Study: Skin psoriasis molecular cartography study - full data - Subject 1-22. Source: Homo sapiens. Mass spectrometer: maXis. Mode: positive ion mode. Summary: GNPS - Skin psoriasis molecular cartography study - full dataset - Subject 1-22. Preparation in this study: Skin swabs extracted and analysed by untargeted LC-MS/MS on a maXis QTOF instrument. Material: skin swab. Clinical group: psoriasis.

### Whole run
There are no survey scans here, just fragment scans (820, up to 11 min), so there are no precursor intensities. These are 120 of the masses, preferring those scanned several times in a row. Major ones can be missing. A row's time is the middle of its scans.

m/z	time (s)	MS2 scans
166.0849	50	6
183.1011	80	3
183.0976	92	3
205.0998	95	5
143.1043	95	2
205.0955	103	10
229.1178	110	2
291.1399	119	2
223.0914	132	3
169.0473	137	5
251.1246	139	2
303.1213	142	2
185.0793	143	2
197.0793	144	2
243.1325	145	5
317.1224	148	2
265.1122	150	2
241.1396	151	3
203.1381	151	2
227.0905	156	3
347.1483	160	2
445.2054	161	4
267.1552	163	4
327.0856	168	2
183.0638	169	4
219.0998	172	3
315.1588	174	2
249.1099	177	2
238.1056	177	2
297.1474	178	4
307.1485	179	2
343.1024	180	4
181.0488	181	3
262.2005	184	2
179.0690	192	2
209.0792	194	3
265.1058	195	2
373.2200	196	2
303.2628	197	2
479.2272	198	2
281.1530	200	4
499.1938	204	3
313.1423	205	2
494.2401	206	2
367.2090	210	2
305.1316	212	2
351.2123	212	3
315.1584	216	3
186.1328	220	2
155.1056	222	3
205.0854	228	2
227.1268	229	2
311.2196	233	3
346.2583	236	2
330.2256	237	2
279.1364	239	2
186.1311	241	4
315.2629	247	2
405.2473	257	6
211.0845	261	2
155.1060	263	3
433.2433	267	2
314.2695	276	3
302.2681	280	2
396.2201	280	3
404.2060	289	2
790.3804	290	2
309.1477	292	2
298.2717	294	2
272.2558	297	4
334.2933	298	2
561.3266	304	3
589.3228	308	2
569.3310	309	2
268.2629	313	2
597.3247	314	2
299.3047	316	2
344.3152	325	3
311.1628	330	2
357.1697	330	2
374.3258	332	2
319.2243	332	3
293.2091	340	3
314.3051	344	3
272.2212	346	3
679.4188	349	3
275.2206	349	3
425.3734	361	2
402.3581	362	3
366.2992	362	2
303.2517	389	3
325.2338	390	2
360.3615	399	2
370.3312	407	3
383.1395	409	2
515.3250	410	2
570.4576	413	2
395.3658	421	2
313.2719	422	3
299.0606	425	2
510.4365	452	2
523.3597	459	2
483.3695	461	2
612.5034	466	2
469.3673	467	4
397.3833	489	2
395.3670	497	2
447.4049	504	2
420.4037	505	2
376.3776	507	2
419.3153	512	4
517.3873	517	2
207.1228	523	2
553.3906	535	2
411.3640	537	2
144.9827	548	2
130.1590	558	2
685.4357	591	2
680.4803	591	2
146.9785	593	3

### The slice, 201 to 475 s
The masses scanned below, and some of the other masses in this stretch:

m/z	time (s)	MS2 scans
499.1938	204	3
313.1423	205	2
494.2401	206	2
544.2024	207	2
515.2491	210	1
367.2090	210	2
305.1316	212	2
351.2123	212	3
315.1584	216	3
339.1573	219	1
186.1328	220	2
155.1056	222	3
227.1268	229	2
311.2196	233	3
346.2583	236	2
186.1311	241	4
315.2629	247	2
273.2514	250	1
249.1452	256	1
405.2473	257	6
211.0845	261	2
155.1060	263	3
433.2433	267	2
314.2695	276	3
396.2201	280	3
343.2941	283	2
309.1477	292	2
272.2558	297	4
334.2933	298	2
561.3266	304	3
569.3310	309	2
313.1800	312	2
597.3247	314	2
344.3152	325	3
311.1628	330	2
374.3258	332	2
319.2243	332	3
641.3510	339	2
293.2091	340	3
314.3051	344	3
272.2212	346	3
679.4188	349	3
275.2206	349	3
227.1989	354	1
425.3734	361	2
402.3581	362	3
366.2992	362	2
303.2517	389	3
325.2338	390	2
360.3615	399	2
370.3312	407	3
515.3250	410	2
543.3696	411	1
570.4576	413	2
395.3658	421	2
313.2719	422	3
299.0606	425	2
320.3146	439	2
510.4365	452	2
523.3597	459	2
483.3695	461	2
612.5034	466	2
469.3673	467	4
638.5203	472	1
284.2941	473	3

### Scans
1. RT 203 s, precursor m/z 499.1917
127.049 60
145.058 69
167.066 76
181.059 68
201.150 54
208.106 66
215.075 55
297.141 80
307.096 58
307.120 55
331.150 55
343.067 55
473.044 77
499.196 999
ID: Best ion formula, uncertain: C25H32NaO9+. Another ion of the same compound would help confirm this.

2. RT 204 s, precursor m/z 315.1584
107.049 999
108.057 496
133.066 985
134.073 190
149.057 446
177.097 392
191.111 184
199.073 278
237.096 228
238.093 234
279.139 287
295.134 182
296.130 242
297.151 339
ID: C19H23O4+; most likely C19H22O4 as [M+H]+. No structure assigned. Some main peaks are unassigned, so the spectrum may be mixed.

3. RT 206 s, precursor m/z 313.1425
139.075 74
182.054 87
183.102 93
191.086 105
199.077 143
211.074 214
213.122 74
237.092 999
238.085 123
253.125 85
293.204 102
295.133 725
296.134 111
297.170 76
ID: C19H21O4+; most likely C19H20O4 as [M+H]+. No structure assigned. (p = 0.82).
Peaks: 295.133 = C19H19O3+ (loss of H2O); 237.092 = C16H13O2+ (loss of C3H8O2); 211.074 = C14H11O2+ (loss of C5H10O2); 191.086 = C15H11+ (loss of C4H10O4); 183.102 = C10H15O3+ (loss of C9H6O); 139.075 = C8H11O2+ (loss of C11H10O2)

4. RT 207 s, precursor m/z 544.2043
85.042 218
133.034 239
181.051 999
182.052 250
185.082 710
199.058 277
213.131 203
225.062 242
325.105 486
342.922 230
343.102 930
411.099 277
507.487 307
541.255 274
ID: Best ion formula, uncertain: C24H34NO13+. (p = 0.58).
Peaks: 411.099 = C14H21NO13+•; 343.102 = C15H19O9+; 225.062 = C7H13O8+; 185.082 = C12H11NO+•; 181.051 = C12H7NO+•

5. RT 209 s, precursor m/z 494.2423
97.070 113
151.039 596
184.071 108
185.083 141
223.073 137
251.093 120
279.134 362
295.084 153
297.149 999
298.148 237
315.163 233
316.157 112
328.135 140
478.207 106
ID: Best ion formula, uncertain: C25H36NO9+. This scan alone may not settle the call. (p = 0.80).
Peaks: 478.207 = C24H32NO9+ (loss of CH4); 315.163 = C12H27O9+ (loss of C13H9N); 298.148 = C11H24NO8+ (loss of C14H12O); 297.149 = C19H21O3+ (loss of C6H15NO6); 223.073 = C15H11O2+; 185.083 = C12H11NO+•; 151.039 = C8H7O3+

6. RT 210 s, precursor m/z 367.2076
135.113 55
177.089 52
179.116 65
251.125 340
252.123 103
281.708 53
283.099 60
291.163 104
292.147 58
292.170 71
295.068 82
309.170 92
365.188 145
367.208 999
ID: Best ion formula, uncertain: C18H32NaO6+. This scan alone may not settle the call.

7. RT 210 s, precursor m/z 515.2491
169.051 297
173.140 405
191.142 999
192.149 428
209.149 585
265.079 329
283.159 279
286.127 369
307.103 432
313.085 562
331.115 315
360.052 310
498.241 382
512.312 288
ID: Losses from the precursor: C12H20O10 to 191.142.

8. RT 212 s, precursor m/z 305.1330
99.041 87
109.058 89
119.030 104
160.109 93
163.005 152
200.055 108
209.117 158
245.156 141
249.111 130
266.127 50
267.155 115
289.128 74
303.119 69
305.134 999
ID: Best ion formula, uncertain: C15H22NaO5+. This scan alone may not settle the call.

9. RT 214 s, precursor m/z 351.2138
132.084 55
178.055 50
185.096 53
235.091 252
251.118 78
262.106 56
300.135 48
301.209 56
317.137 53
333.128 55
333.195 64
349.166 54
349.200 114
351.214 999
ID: Best ion formula, uncertain: C20H31O5+. This scan alone may not settle the call.

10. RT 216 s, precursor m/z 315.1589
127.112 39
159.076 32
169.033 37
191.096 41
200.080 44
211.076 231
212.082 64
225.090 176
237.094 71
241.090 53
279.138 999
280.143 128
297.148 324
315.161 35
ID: Tentatively Oc1ccc2cc1Oc1ccc(cc1)CCC(O)CC(O)CC2 or a related isomer (C19H22O4, [M+H]+). (p = 0.50).
Peaks: 315.161 = precursor; 297.148 = C19H21O3+ (loss of H2O); 279.138 = C19H19O2+ (loss of 2 H2O); 225.090 = C15H13O2+ (loss of C4H10O2); 211.076 = C14H11O2+ (loss of C5H12O2)
Ranked candidates for C19H22O4 [M+H]+: 18% Oc1ccc2cc1Oc1ccc(cc1)CCC(O)CC(O)CC2; 4% Oc1ccc2cc1Oc1ccc(cc1)CCCCC(O)C(O)C2 (in silico); 4% Oc1ccc2cc1Oc1ccc(cc1)C(O)CCCC(O)CC2; 3% Oc1ccc2cc1Oc1ccc(cc1)C(O)CC(O)CCCC2; 71% none of these

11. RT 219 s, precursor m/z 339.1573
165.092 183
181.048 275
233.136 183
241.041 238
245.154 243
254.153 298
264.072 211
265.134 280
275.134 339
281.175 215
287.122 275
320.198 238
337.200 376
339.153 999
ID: Best ion formula, uncertain: C19H24NaO4+. Another ion of the same compound would help confirm this.

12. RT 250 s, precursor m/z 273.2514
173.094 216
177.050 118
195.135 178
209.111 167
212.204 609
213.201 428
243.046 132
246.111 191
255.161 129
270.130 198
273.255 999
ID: Best ion formula, uncertain: C15H33N2O2+. This scan alone may not settle the call. Some main peaks are unassigned, so the spectrum may be mixed.

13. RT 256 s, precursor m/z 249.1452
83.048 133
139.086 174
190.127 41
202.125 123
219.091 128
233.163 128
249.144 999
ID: Best ion formula, uncertain: C13H22NaO3+. Another ion of the same compound would help confirm this.

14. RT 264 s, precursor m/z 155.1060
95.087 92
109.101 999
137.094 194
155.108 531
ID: C9H15O2+; most likely C9H14O2 as [M+H]+. No structure assigned. (p = 0.98).
Peaks: 155.108 = precursor; 109.101 = C8H13+ (loss of CH2O2)
Ranked candidates for C9H14O2 [M+H]+: 32% 4-methyl-2-propan-2-yl-2,3-dihydropyran-6-one, CC1=CC(=O)OC(C(C)C)C1; 16% 2-nonen-4-olide, CCCCCC1C=CC(=O)O1; 4% 2-butan-2-yl-2,3-dihydropyran-6-one, CCC(C)C1CC=CC(=O)O1; 3% 2-butyl-3-methyl-2H-furan-5-one, CCCCC1OC(=O)C=C1C; 3% 2-(3-methylcyclohexen-1-yl)acetic acid, CC1C=C(CC(=O)O)CCC1; 42% none of these

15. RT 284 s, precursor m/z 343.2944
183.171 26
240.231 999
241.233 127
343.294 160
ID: Composition C19H39N2O3+; not identified further. (p = 1.00). Likely class: Carboxylic acids and derivatives.
Peaks: 343.294 = precursor; 240.231 = C15H30NO+ (loss of C4H9NO2)

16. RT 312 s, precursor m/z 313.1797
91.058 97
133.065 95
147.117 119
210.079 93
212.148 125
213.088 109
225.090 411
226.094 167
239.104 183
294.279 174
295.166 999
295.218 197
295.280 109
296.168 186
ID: C20H25O3+; most likely C20H24O3 as [M+H]+. No structure assigned.

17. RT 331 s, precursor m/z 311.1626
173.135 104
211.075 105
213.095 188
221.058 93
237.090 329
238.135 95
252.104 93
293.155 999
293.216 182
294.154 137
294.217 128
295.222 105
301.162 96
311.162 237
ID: Best ion formula, uncertain: C20H23O3+. (p = 0.60).
Peaks: 311.162 = precursor; 293.155 = C20H21O2+ (loss of H2O); 237.090 = C16H13O2+ (loss of C4H10O); 211.075 = C14H11O2+ (loss of C6H12O)

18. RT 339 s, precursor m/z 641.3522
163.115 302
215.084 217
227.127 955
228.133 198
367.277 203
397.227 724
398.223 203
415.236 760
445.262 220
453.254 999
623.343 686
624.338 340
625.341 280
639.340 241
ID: Ion C40H50FN2O2S+; neutral C40H49FN2O2S, RDBE 17; structure open.
Peaks: 625.341 = C40H48FNO2S+•; 623.343 = C40H48FN2OS+ (loss of H2O); 415.236 = C27H31N2O2+; 398.223 = C28H30O2+•; 227.127 = C13H20FS+; 163.115 = C8H19OS+

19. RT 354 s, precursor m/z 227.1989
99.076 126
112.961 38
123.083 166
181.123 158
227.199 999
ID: Best ion formula, uncertain: C14H27O2+. Possibly formed in the source.

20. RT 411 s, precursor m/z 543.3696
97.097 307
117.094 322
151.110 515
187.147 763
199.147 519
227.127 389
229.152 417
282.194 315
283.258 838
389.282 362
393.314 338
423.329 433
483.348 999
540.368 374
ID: Best ion formula, uncertain: C33H51O6+. Some main peaks are unassigned, so the spectrum may be mixed.

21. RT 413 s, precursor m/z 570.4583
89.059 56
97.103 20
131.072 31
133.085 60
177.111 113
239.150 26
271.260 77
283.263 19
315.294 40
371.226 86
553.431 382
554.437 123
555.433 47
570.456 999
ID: C29H64NO9+; most likely C29H60O9 as [M+NH4]+. No structure assigned. (p = 0.90). Likely class: Organooxygen compounds.
Peaks: 570.456 = precursor; 553.431 = C29H61O9+ (loss of NH3); 371.226 = C16H35O9+ (loss of C13H29N); 283.263 = C18H35O2+; 239.150 = C10H23O6+; 177.111 = C8H17O4+; 133.085 = C6H13O3+; 89.059 = C4H9O2+
Ranked candidates for C29H60O9 [M+NH4]+: 33% CCCCCCCCCCCCCOCCOCCOCCOCCOCCOCCOCCOCCO; 7% CC(C)CCCCCCCCCCOCCOCCOCCOCCOCCOCCOCCOCCO; 60% none of these

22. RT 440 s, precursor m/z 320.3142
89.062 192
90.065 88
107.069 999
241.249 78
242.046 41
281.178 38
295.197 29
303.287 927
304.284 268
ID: Composition C18H42NO3+; not identified further. (p = 0.97).
Peaks: 304.284 = C17H38NO3+ (loss of CH4); 303.287 = C18H39O3+ (loss of NH3); 107.069 = C4H11O3+

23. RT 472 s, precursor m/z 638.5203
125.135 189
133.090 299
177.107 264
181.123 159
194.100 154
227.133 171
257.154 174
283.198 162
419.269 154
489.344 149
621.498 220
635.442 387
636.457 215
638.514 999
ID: Best ion formula, uncertain: C34H72NO9+. Another ion of the same compound would help confirm this. Some main peaks are unassigned, so the spectrum may be mixed.

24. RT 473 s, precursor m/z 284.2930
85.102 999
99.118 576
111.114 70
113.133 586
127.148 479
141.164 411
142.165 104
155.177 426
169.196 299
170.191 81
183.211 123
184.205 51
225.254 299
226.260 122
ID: Composition C18H38NO+; not identified further. (p = 0.99).
Peaks: 184.205 = C12H26N+ (loss of C6H12O); 183.211 = C13H27+ (loss of C5H11NO); 170.191 = C11H24N+ (loss of C7H14O); 169.196 = C12H25+ (loss of C6H13NO); 141.164 = C10H21+ (loss of C8H17NO); 127.148 = C9H19+ (loss of C9H19NO); 113.133 = C8H17+ (loss of C10H21NO); 99.118 = C7H15+ (loss of C11H23NO); 85.102 = C6H13+ (loss of C12H25NO)

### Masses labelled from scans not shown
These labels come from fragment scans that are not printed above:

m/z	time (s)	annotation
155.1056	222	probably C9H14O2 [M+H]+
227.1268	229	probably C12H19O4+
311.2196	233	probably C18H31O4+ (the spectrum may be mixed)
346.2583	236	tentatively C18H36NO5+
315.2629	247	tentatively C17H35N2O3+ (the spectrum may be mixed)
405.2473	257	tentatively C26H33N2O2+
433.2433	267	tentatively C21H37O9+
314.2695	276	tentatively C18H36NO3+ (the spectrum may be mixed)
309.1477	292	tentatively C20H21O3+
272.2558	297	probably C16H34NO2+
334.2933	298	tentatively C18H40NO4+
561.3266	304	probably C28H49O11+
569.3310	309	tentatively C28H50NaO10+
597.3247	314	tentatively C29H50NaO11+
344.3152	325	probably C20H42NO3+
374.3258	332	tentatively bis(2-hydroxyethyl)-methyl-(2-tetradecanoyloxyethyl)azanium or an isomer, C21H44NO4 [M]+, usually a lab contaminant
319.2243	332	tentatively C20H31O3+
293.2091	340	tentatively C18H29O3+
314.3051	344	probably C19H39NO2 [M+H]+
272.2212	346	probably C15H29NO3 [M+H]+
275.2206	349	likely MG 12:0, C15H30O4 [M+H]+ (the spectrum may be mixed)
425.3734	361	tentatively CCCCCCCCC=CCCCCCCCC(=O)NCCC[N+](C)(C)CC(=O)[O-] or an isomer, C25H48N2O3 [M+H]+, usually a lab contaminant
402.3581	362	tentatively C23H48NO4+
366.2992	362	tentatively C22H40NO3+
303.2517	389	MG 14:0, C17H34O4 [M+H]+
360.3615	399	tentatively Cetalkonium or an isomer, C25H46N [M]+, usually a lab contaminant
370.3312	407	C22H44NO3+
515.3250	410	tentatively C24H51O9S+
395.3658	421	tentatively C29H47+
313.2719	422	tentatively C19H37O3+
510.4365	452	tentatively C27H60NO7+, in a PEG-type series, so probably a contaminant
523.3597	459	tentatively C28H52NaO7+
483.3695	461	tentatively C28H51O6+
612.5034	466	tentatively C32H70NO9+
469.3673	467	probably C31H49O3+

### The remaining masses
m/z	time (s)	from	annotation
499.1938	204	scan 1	tentatively C25H32NaO9+
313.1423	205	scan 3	probably C19H20O4 [M+H]+
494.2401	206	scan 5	tentatively C25H36NO9+
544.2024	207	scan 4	tentatively C24H34NO13+
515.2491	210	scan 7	not assigned
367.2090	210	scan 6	tentatively C18H32NaO6+
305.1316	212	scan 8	tentatively C15H22NaO5+
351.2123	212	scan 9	tentatively C20H31O5+
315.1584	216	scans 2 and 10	tentatively Oc1ccc2cc1Oc1ccc(cc1)CCC(O)CC(O)CC2 or an isomer, C19H22O4 [M+H]+
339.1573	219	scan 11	tentatively C19H24NaO4+
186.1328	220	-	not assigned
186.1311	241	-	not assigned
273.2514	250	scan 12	tentatively C15H33N2O2+ (the spectrum may be mixed)
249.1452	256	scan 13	tentatively C13H22NaO3+
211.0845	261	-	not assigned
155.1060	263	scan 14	probably C9H14O2 [M+H]+
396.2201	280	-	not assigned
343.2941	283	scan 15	C19H39N2O3+
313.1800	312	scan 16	probably C20H24O3 [M+H]+
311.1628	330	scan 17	tentatively C20H23O3+
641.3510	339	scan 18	C40H50FN2O2S+
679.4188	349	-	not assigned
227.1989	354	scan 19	tentatively C14H27O2+
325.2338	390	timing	probably [M+Na]+ of the molecule that gives 303.2517 (MG 14:0)
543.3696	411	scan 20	tentatively C33H51O6+ (the spectrum may be mixed)
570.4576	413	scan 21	probably C29H60O9 [M+NH4]+
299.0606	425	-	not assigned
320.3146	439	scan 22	C18H42NO3+
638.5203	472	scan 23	tentatively C34H72NO9+ (the spectrum may be mixed)
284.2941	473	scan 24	C18H38NO+

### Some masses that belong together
- At 389 s, 2 masses probably come from one molecule, MG 14:0 (C17H34O4): 303.2517 [M+H]+ and 325.2338 [M+Na]+.